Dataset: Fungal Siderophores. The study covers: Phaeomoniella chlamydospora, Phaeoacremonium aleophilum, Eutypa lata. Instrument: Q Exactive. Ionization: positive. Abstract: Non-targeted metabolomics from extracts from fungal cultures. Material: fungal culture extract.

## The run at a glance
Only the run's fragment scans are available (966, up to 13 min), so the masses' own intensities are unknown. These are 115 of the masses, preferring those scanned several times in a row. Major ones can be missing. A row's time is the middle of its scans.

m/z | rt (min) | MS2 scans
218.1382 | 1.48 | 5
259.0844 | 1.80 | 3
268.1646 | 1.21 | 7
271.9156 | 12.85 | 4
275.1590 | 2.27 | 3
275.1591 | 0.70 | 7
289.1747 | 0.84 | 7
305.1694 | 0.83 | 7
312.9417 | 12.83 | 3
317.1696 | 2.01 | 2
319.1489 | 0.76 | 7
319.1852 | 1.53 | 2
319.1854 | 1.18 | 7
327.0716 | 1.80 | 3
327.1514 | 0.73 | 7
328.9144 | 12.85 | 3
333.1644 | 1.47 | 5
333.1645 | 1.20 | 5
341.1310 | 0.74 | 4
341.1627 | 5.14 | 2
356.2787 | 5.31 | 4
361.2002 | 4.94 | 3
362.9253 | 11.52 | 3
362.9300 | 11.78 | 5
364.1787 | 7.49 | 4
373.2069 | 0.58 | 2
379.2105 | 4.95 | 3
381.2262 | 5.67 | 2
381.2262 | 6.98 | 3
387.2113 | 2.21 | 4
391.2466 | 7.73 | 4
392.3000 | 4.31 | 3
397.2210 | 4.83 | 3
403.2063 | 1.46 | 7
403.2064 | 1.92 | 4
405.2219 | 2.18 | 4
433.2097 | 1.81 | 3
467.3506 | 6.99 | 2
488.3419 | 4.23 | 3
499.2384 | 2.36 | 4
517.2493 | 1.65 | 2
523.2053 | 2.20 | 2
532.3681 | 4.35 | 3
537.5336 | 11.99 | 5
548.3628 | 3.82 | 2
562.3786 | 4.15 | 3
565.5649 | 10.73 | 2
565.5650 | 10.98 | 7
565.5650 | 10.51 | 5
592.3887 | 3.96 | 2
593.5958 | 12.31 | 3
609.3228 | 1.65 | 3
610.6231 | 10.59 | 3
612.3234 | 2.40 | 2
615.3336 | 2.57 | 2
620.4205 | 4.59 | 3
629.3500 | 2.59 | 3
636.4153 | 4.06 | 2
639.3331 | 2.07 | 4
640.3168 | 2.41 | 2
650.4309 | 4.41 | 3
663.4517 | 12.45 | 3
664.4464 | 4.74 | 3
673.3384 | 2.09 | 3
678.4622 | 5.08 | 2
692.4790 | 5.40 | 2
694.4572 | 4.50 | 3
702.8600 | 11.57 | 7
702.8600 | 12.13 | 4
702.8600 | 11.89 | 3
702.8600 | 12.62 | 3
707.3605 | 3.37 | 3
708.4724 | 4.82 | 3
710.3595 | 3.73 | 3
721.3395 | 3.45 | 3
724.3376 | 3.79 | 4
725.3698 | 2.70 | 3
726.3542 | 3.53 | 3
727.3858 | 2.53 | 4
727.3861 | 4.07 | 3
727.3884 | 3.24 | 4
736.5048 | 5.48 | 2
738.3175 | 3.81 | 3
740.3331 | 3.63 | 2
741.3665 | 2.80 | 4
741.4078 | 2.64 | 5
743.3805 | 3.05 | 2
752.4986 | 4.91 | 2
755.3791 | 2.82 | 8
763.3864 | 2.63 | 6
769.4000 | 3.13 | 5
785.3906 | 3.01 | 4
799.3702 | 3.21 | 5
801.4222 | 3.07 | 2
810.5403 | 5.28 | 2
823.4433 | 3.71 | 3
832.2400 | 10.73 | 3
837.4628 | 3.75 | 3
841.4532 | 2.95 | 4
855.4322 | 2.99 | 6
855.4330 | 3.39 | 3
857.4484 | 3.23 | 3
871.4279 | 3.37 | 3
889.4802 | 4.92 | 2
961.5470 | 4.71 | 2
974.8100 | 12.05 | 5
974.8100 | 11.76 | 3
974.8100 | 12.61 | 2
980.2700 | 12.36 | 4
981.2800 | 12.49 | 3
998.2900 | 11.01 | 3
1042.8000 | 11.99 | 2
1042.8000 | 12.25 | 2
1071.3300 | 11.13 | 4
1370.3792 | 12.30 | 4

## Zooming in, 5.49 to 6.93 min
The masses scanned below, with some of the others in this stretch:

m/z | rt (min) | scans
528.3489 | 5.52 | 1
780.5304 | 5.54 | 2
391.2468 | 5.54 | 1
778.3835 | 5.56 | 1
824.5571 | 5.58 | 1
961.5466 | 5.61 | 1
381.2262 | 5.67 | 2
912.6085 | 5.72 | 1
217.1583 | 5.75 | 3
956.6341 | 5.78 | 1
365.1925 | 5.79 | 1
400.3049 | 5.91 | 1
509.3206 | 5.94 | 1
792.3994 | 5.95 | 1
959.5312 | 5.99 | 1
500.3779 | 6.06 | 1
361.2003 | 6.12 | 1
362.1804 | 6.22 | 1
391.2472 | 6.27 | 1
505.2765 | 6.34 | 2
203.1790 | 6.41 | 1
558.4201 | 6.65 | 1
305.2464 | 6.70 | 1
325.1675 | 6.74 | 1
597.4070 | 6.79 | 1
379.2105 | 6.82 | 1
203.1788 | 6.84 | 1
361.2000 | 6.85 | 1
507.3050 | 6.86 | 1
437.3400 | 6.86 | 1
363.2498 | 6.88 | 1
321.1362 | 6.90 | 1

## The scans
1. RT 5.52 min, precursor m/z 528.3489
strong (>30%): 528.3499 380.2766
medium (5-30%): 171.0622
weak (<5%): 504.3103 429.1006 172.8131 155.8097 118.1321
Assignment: Formula candidates: C26H51NNaO8+, score 0.17. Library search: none.

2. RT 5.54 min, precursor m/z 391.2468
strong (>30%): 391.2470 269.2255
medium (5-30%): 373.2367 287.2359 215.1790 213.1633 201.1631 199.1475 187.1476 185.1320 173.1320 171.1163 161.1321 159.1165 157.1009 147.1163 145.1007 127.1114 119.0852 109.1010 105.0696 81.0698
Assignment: The ion is C23H35O5+. Likely class: Prenol lipids.
Annotated peaks: 391.2470 C23H35O5+ (precursor); 373.2367 C23H33O4+; 287.2359 C20H31O+; 269.2255 C20H29+; 215.1790 C16H23+; 213.1633 C16H21+; 201.1631 C15H21+; 199.1475 C15H19+; 187.1476 C14H19+; 185.1320 C14H17+; 173.1320 C13H17+; 171.1163 C13H15+; 161.1321 C12H17+; 159.1165 C12H15+; 157.1009 C12H13+; 147.1163 C11H15+; 145.1007 C11H13+; 127.1114 C8H15O+; 119.0852 C9H11+; 109.1010 C8H13+; 105.0696 C8H9+; 81.0698 C6H9+

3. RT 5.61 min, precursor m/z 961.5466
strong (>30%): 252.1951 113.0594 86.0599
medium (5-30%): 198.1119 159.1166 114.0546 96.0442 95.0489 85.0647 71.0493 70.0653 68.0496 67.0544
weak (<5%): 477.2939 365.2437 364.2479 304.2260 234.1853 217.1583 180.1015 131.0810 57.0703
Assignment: Small ions: 159.1166 C12H15+, 114.0546 C5H8NO2+, 113.0594 C6H9O2+, 96.0442 C5H6NO+, 95.0489 C6H7O+, 86.0599 C4H8NO+, 85.0647 C5H9O+, 71.0493 C4H7O+, 70.0653 C4H8N+, 68.0496 C4H6N+, 67.0544 C5H7+. Formula: undetermined. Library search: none.

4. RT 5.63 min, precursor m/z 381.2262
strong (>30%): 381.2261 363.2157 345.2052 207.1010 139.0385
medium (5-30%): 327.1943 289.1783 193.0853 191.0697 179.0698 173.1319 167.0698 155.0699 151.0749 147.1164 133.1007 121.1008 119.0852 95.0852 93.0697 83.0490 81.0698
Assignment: The ion is C21H33O6+.
Annotated peaks: 381.2261 C21H33O6+ (precursor); 363.2157 C21H31O5+; 345.2052 C21H29O4+; 327.1943 C21H27O3+; 289.1783 C18H25O3+; 207.1010 C12H15O3+; 193.0853 C11H13O3+; 191.0697 C11H11O3+; 179.0698 C10H11O3+; 173.1319 C13H17+; 167.0698 C9H11O3+; 155.0699 C8H11O3+; 151.0749 C9H11O2+; 147.1164 C11H15+; 139.0385 C7H7O3+; 133.1007 C10H13+; 121.1008 C9H13+; 119.0852 C9H11+; 95.0852 C7H11+; 93.0697 C7H9+; 83.0490 C5H7O+; 81.0698 C6H9+

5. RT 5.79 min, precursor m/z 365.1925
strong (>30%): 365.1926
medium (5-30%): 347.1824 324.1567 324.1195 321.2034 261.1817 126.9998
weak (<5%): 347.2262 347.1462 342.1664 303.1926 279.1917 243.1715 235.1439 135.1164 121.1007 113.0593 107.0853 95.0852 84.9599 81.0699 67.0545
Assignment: Likely formula C18H30O6 ([M+Na]+, ion C18H30NaO6+).
Annotated peaks: 365.1926 C18H30NaO6+ (precursor); 347.1824 C18H28NaO5+; 321.2034 C17H30NaO4+; 303.1926 C17H28NaO3+; 279.1917 C15H28NaO3+; 261.1817 C15H26NaO2+; 243.1715 C15H24NaO+; 126.9998 C3H4NaO4+; 113.0593 C6H9O2+; 107.0853 C8H11+; 95.0852 C7H11+; 81.0699 C6H9+; 67.0545 C5H7+

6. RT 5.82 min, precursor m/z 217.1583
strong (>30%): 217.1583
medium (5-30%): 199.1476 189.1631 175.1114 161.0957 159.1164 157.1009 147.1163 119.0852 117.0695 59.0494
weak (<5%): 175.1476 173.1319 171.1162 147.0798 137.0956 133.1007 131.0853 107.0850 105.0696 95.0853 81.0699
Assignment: The ion is C15H21O+.
Annotated peaks: 217.1583 C15H21O+ (precursor); 199.1476 C15H19+; 189.1631 C14H21+; 175.1476 C13H19+; 175.1114 C12H15O+; 173.1319 C13H17+; 171.1162 C13H15+; 161.0957 C11H13O+; 159.1164 C12H15+; 157.1009 C12H13+; 147.1163 C11H15+; 147.0798 C10H11O+; 137.0956 C9H13O+; 133.1007 C10H13+; 131.0853 C10H11+; 119.0852 C9H11+; 117.0695 C9H9+; 107.0850 C8H11+; 105.0696 C8H9+; 95.0853 C7H11+; 81.0699 C6H9+; 59.0494 C3H7O+

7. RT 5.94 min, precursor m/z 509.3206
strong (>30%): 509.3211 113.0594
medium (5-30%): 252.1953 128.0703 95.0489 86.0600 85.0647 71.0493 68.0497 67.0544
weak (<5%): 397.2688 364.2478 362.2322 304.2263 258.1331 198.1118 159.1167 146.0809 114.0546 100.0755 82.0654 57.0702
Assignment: Likely formula C27H44N2O7 ([M+H]+, ion C27H45N2O7+).
Annotated peaks: 509.3211 C27H45N2O7+ (precursor); 397.2688 C21H37N2O5+; 364.2478 C21H34NO4+; 362.2322 C21H32NO4+; 304.2263 C19H30NO2+; 258.1331 C12H20NO5+; 252.1953 C15H26NO2+; 198.1118 C10H16NO3+; 146.0809 C6H12NO3+; 128.0703 C6H10NO2+; 113.0594 C6H9O2+; 95.0489 C6H7O+; 86.0600 C4H8NO+; 85.0647 C5H9O+; 71.0493 C4H7O+; 68.0497 C4H6N+; 67.0544 C5H7+; 57.0702 C4H9+

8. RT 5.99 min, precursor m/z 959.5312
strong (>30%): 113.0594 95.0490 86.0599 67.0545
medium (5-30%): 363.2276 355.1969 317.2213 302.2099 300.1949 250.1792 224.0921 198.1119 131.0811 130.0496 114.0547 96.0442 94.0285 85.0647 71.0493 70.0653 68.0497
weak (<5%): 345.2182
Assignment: Small ions: 131.0811 C5H11N2O2+, 130.0496 C5H8NO3+, 114.0547 C5H8NO2+, 113.0594 C6H9O2+, 96.0442 C5H6NO+, 95.0490 C6H7O+, 94.0285 C5H4NO+, 86.0599 C4H8NO+, 85.0647 C5H9O+, 71.0493 C4H7O+, 70.0653 C4H8N+, 68.0497 C4H6N+, 67.0545 C5H7+. Formula: undetermined. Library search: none.

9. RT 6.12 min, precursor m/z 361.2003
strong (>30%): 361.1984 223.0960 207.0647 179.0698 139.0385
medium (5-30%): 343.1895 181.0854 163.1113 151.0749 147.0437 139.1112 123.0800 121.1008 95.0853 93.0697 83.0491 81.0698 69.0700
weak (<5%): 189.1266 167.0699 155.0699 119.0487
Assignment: The ion is C21H29O5+.
Annotated peaks: 361.1984 C21H29O5+ (precursor); 343.1895 C21H27O4+; 223.0960 C12H15O4+; 207.0647 C11H11O4+; 189.1266 C13H17O+; 181.0854 C10H13O3+; 179.0698 C10H11O3+; 167.0699 C9H11O3+; 163.1113 C11H15O+; 155.0699 C8H11O3+; 151.0749 C9H11O2+; 147.0437 C9H7O2+; 139.1112 C9H15O+; 139.0385 C7H7O3+; 123.0800 C8H11O+; 121.1008 C9H13+; 119.0487 C8H7O+; 95.0853 C7H11+; 93.0697 C7H9+; 83.0491 C5H7O+; 81.0698 C6H9+; 69.0700 C5H9+

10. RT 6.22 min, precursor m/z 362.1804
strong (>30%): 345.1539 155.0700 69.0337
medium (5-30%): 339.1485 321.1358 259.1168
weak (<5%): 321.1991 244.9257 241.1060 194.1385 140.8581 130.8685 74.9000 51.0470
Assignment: Likely formula C16H24O8 ([M+NH4]+, ion C16H28NO8+).
Annotated peaks: 345.1539 C16H25O8+; 259.1168 C12H19O6+; 194.1385 C8H20NO4+; 155.0700 C8H11O3+; 69.0337 C4H5O+
Structure candidates for C16H24O8 [M+NH4]+, most likely first: CC1CC(=O)OC(C)CC(=O)OC(C)CC(=O)OC(C)CC(=O)O1 48%; CC=CC(=O)OC(C)CC(=O)OC(C)CC(=O)OC(C)CC(=O)O (in silico) 3%; not listed 49%

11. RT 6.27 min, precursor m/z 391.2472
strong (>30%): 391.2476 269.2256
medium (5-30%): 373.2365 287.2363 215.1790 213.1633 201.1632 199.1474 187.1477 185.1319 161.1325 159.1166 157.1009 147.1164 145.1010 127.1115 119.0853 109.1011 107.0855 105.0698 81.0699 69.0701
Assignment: The ion is C23H35O5+. Likely class: Prenol lipids.
Annotated peaks: 391.2476 C23H35O5+ (precursor); 373.2365 C23H33O4+; 287.2363 C20H31O+; 269.2256 C20H29+; 215.1790 C16H23+; 213.1633 C16H21+; 201.1632 C15H21+; 199.1474 C15H19+; 187.1477 C14H19+; 185.1319 C14H17+; 161.1325 C12H17+; 159.1166 C12H15+; 157.1009 C12H13+; 147.1164 C11H15+; 145.1010 C11H13+; 127.1115 C8H15O+; 119.0853 C9H11+; 109.1011 C8H13+; 107.0855 C8H11+; 105.0698 C8H9+; 81.0699 C6H9+; 69.0701 C5H9+

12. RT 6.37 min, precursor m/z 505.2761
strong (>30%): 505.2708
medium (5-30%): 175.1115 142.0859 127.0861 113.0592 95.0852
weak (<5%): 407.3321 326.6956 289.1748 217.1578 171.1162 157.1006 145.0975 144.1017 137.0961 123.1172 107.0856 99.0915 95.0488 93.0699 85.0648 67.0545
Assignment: Small ions: 171.1162 C13H15+, 157.1006 C12H13+, 144.1017 C7H14NO2+, 142.0859 C7H12NO2+, 137.0961 C9H13O+, 127.0861 C6H11N2O+, 113.0592 C6H9O2+, 107.0856 C8H11+, 99.0915 C5H11N2+, 95.0852 C7H11+, 95.0488 C6H7O+, 93.0699 C7H9+, 85.0648 C5H9O+, 67.0545 C5H7+. Formula: undetermined. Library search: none.

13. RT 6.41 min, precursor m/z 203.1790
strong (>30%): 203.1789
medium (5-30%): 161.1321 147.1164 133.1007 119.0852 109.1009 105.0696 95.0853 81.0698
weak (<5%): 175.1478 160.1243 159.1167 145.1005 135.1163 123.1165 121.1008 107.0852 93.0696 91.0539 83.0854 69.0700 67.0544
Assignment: The ion is C15H23+.
Annotated peaks: 203.1789 C15H23+ (precursor); 175.1478 C13H19+; 161.1321 C12H17+; 147.1164 C11H15+; 135.1163 C10H15+; 133.1007 C10H13+; 123.1165 C9H15+; 121.1008 C9H13+; 119.0852 C9H11+; 109.1009 C8H13+; 107.0852 C8H11+; 105.0696 C8H9+; 95.0853 C7H11+; 93.0696 C7H9+; 83.0854 C6H11+; 81.0698 C6H9+; 69.0700 C5H9+

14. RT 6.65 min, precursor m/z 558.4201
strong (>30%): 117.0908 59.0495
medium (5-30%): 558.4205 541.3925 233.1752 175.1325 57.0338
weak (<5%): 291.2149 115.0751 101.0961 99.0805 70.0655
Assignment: C27H56O10, seen as [M+NH4]+; assigned to PPG (9), CC(O)COC(C)COC(C)COC(C)COC(C)COC(C)COC(C)COC(C)COC(C)CO. Likely class: Organooxygen compounds.
Annotated peaks: 558.4205 C27H60NO10+ (precursor); 541.3925 C27H57O10+; 175.1325 C9H19O3+; 117.0908 C6H13O2+; 59.0495 C3H7O+; 57.0338 C3H5O+
Structure candidates for C27H56O10 [M+NH4]+, most likely first: PPG (9), CC(O)COC(C)COC(C)COC(C)COC(C)COC(C)COC(C)COC(C)COC(C)CO 97%; not listed 3%

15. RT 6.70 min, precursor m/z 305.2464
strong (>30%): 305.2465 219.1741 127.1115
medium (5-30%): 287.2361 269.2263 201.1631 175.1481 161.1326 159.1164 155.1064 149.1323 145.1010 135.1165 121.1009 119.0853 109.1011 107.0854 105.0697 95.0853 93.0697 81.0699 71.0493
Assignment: The ion is C20H33O2+.
Annotated peaks: 305.2465 C20H33O2+ (precursor); 287.2361 C20H31O+; 269.2263 C20H29+; 219.1741 C15H23O+; 201.1631 C15H21+; 175.1481 C13H19+; 161.1326 C12H17+; 159.1164 C12H15+; 155.1064 C9H15O2+; 149.1323 C11H17+; 145.1010 C11H13+; 135.1165 C10H15+; 127.1115 C8H15O+; 121.1009 C9H13+; 119.0853 C9H11+; 109.1011 C8H13+; 107.0854 C8H11+; 105.0697 C8H9+; 95.0853 C7H11+; 93.0697 C7H9+; 81.0699 C6H9+; 71.0493 C4H7O+

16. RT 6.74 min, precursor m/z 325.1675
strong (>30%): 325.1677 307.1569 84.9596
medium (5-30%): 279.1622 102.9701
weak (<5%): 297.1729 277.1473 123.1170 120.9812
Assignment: Probably not a sample metabolite as such: calcium adduct ion, CaC16H29O4+.

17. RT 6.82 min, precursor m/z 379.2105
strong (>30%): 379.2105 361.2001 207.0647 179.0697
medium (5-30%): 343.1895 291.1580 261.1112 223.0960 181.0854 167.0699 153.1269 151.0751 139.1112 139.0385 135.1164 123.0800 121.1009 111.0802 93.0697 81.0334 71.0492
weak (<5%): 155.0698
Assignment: The ion is C21H31O6+.
Annotated peaks: 379.2105 C21H31O6+ (precursor); 361.2001 C21H29O5+; 343.1895 C21H27O4+; 291.1580 C17H23O4+; 261.1112 C15H17O4+; 223.0960 C12H15O4+; 207.0647 C11H11O4+; 181.0854 C10H13O3+; 179.0697 C10H11O3+; 167.0699 C9H11O3+; 155.0698 C8H11O3+; 153.1269 C10H17O+; 151.0751 C9H11O2+; 139.1112 C9H15O+; 139.0385 C7H7O3+; 135.1164 C10H15+; 123.0800 C8H11O+; 121.1009 C9H13+; 111.0802 C7H11O+; 93.0697 C7H9+; 81.0334 C5H5O+; 71.0492 C4H7O+

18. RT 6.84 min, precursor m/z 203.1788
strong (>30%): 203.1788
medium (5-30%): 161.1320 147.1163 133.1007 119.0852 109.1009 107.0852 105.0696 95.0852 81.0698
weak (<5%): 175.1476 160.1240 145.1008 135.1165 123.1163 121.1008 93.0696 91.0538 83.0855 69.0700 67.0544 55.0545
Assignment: The ion is C15H23+.
Annotated peaks: 203.1788 C15H23+ (precursor); 175.1476 C13H19+; 161.1320 C12H17+; 147.1163 C11H15+; 133.1007 C10H13+; 123.1163 C9H15+; 121.1008 C9H13+; 119.0852 C9H11+; 109.1009 C8H13+; 107.0852 C8H11+; 105.0696 C8H9+; 95.0852 C7H11+; 93.0696 C7H9+; 81.0698 C6H9+; 69.0700 C5H9+

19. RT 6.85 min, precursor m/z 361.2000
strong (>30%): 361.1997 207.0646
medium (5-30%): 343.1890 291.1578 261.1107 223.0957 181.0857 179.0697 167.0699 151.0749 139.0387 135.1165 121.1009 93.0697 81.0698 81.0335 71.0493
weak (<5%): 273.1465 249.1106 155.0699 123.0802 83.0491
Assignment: The ion is C21H29O5+.
Annotated peaks: 361.1997 C21H29O5+ (precursor); 343.1890 C21H27O4+; 291.1578 C17H23O4+; 261.1107 C15H17O4+; 249.1106 C14H17O4+; 223.0957 C12H15O4+; 207.0646 C11H11O4+; 181.0857 C10H13O3+; 179.0697 C10H11O3+; 167.0699 C9H11O3+; 155.0699 C8H11O3+; 151.0749 C9H11O2+; 139.0387 C7H7O3+; 135.1165 C10H15+; 123.0802 C8H11O+; 121.1009 C9H13+; 93.0697 C7H9+; 83.0491 C5H7O+; 81.0698 C6H9+; 81.0335 C5H5O+; 71.0493 C4H7O+

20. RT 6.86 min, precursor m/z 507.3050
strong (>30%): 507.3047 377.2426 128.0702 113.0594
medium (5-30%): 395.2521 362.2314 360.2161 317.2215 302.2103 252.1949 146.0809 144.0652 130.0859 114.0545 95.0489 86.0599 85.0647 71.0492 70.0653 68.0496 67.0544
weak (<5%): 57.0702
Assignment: Best ion formula, uncertain: C27H43N2O7+.
Annotated peaks: 507.3047 C27H43N2O7+ (precursor); 395.2521 C21H35N2O5+; 377.2426 C21H33N2O4+; 362.2314 C21H32NO4+; 360.2161 C21H30NO4+; 317.2215 C19H29N2O2+; 302.2103 C19H28NO2+; 252.1949 C15H26NO2+; 146.0809 C6H12NO3+; 144.0652 C6H10NO3+; 130.0859 C6H12NO2+; 128.0702 C6H10NO2+; 114.0545 C5H8NO2+; 113.0594 C6H9O2+; 95.0489 C6H7O+; 86.0599 C4H8NO+; 85.0647 C5H9O+; 71.0492 C4H7O+; 70.0653 C4H8N+; 68.0496 C4H6N+; 67.0544 C5H7+; 57.0702 C4H9+

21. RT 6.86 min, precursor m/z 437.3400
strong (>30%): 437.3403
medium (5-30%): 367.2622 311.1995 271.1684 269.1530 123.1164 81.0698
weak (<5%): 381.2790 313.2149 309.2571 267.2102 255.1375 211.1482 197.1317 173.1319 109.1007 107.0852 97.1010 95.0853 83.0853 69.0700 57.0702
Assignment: The ion is C30H45O2+.
Annotated peaks: 437.3403 C30H45O2+ (precursor); 381.2790 C26H37O2+; 367.2622 C25H35O2+; 313.2149 C21H29O2+; 311.1995 C21H27O2+; 309.2571 C23H33+; 271.1684 C18H23O2+; 269.1530 C18H21O2+; 267.2102 C20H27+; 255.1375 C17H19O2+; 211.1482 C16H19+; 197.1317 C15H17+; 173.1319 C13H17+; 123.1164 C9H15+; 109.1007 C8H13+; 107.0852 C8H11+; 97.1010 C7H13+; 95.0853 C7H11+; 83.0853 C6H11+; 81.0698 C6H9+; 69.0700 C5H9+; 57.0702 C4H9+

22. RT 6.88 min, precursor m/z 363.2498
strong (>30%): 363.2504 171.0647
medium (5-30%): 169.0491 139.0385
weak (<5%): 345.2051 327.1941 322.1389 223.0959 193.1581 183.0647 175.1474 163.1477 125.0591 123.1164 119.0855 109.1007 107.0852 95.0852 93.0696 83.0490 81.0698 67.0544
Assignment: Small ions: 163.1477 C12H19+, 139.0385 C7H7O3+, 125.0591 C7H9O2+, 123.1164 C9H15+, 109.1007 C8H13+, 107.0852 C8H11+, 95.0852 C7H11+, 93.0696 C7H9+, 83.0490 C5H7O+, 81.0698 C6H9+. Formula candidates: C20H36NaO4+, score 0.08. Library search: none.

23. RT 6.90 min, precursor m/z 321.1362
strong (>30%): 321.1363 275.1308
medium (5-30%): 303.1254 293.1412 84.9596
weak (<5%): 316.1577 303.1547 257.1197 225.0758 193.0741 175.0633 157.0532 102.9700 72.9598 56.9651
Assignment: Neutral losses: H2O to 303.1254, CO to 293.1412, CH2O2 to 275.1308. Formula candidates: C17H22ClN2O2+, score 0.41; C14H25O6S+, score 0.30. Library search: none.

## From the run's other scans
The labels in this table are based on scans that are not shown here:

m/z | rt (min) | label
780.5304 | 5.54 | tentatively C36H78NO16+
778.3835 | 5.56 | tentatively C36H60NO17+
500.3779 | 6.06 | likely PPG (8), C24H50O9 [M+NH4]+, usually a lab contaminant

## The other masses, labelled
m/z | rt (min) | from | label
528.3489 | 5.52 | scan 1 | unknown
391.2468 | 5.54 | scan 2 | C23H35O5+
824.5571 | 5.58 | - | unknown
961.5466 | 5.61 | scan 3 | unknown
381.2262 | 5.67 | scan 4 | C21H33O6+
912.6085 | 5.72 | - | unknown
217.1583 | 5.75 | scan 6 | C15H21O+
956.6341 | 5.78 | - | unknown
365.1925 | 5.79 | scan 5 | probably C18H30O6 [M+Na]+
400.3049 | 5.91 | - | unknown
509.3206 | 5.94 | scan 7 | probably C27H44N2O7 [M+H]+
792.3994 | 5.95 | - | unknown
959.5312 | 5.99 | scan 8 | unknown
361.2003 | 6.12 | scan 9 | C21H29O5+
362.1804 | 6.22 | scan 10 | probably C16H24O8 [M+NH4]+
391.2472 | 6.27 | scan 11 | C23H35O5+
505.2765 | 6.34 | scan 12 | unknown
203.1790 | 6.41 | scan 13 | C15H23+
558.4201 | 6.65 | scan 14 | PPG (9), C27H56O10 [M+NH4]+, usually a lab contaminant
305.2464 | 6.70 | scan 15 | C20H33O2+
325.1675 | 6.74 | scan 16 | probably a calcium adduct ion
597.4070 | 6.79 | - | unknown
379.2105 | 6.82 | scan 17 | C21H31O6+
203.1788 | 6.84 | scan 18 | C15H23+
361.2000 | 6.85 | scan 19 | C21H29O5+
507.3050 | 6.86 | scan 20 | tentatively C27H43N2O7+
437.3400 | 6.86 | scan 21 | C30H45O2+
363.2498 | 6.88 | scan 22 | unknown
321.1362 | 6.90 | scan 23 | unknown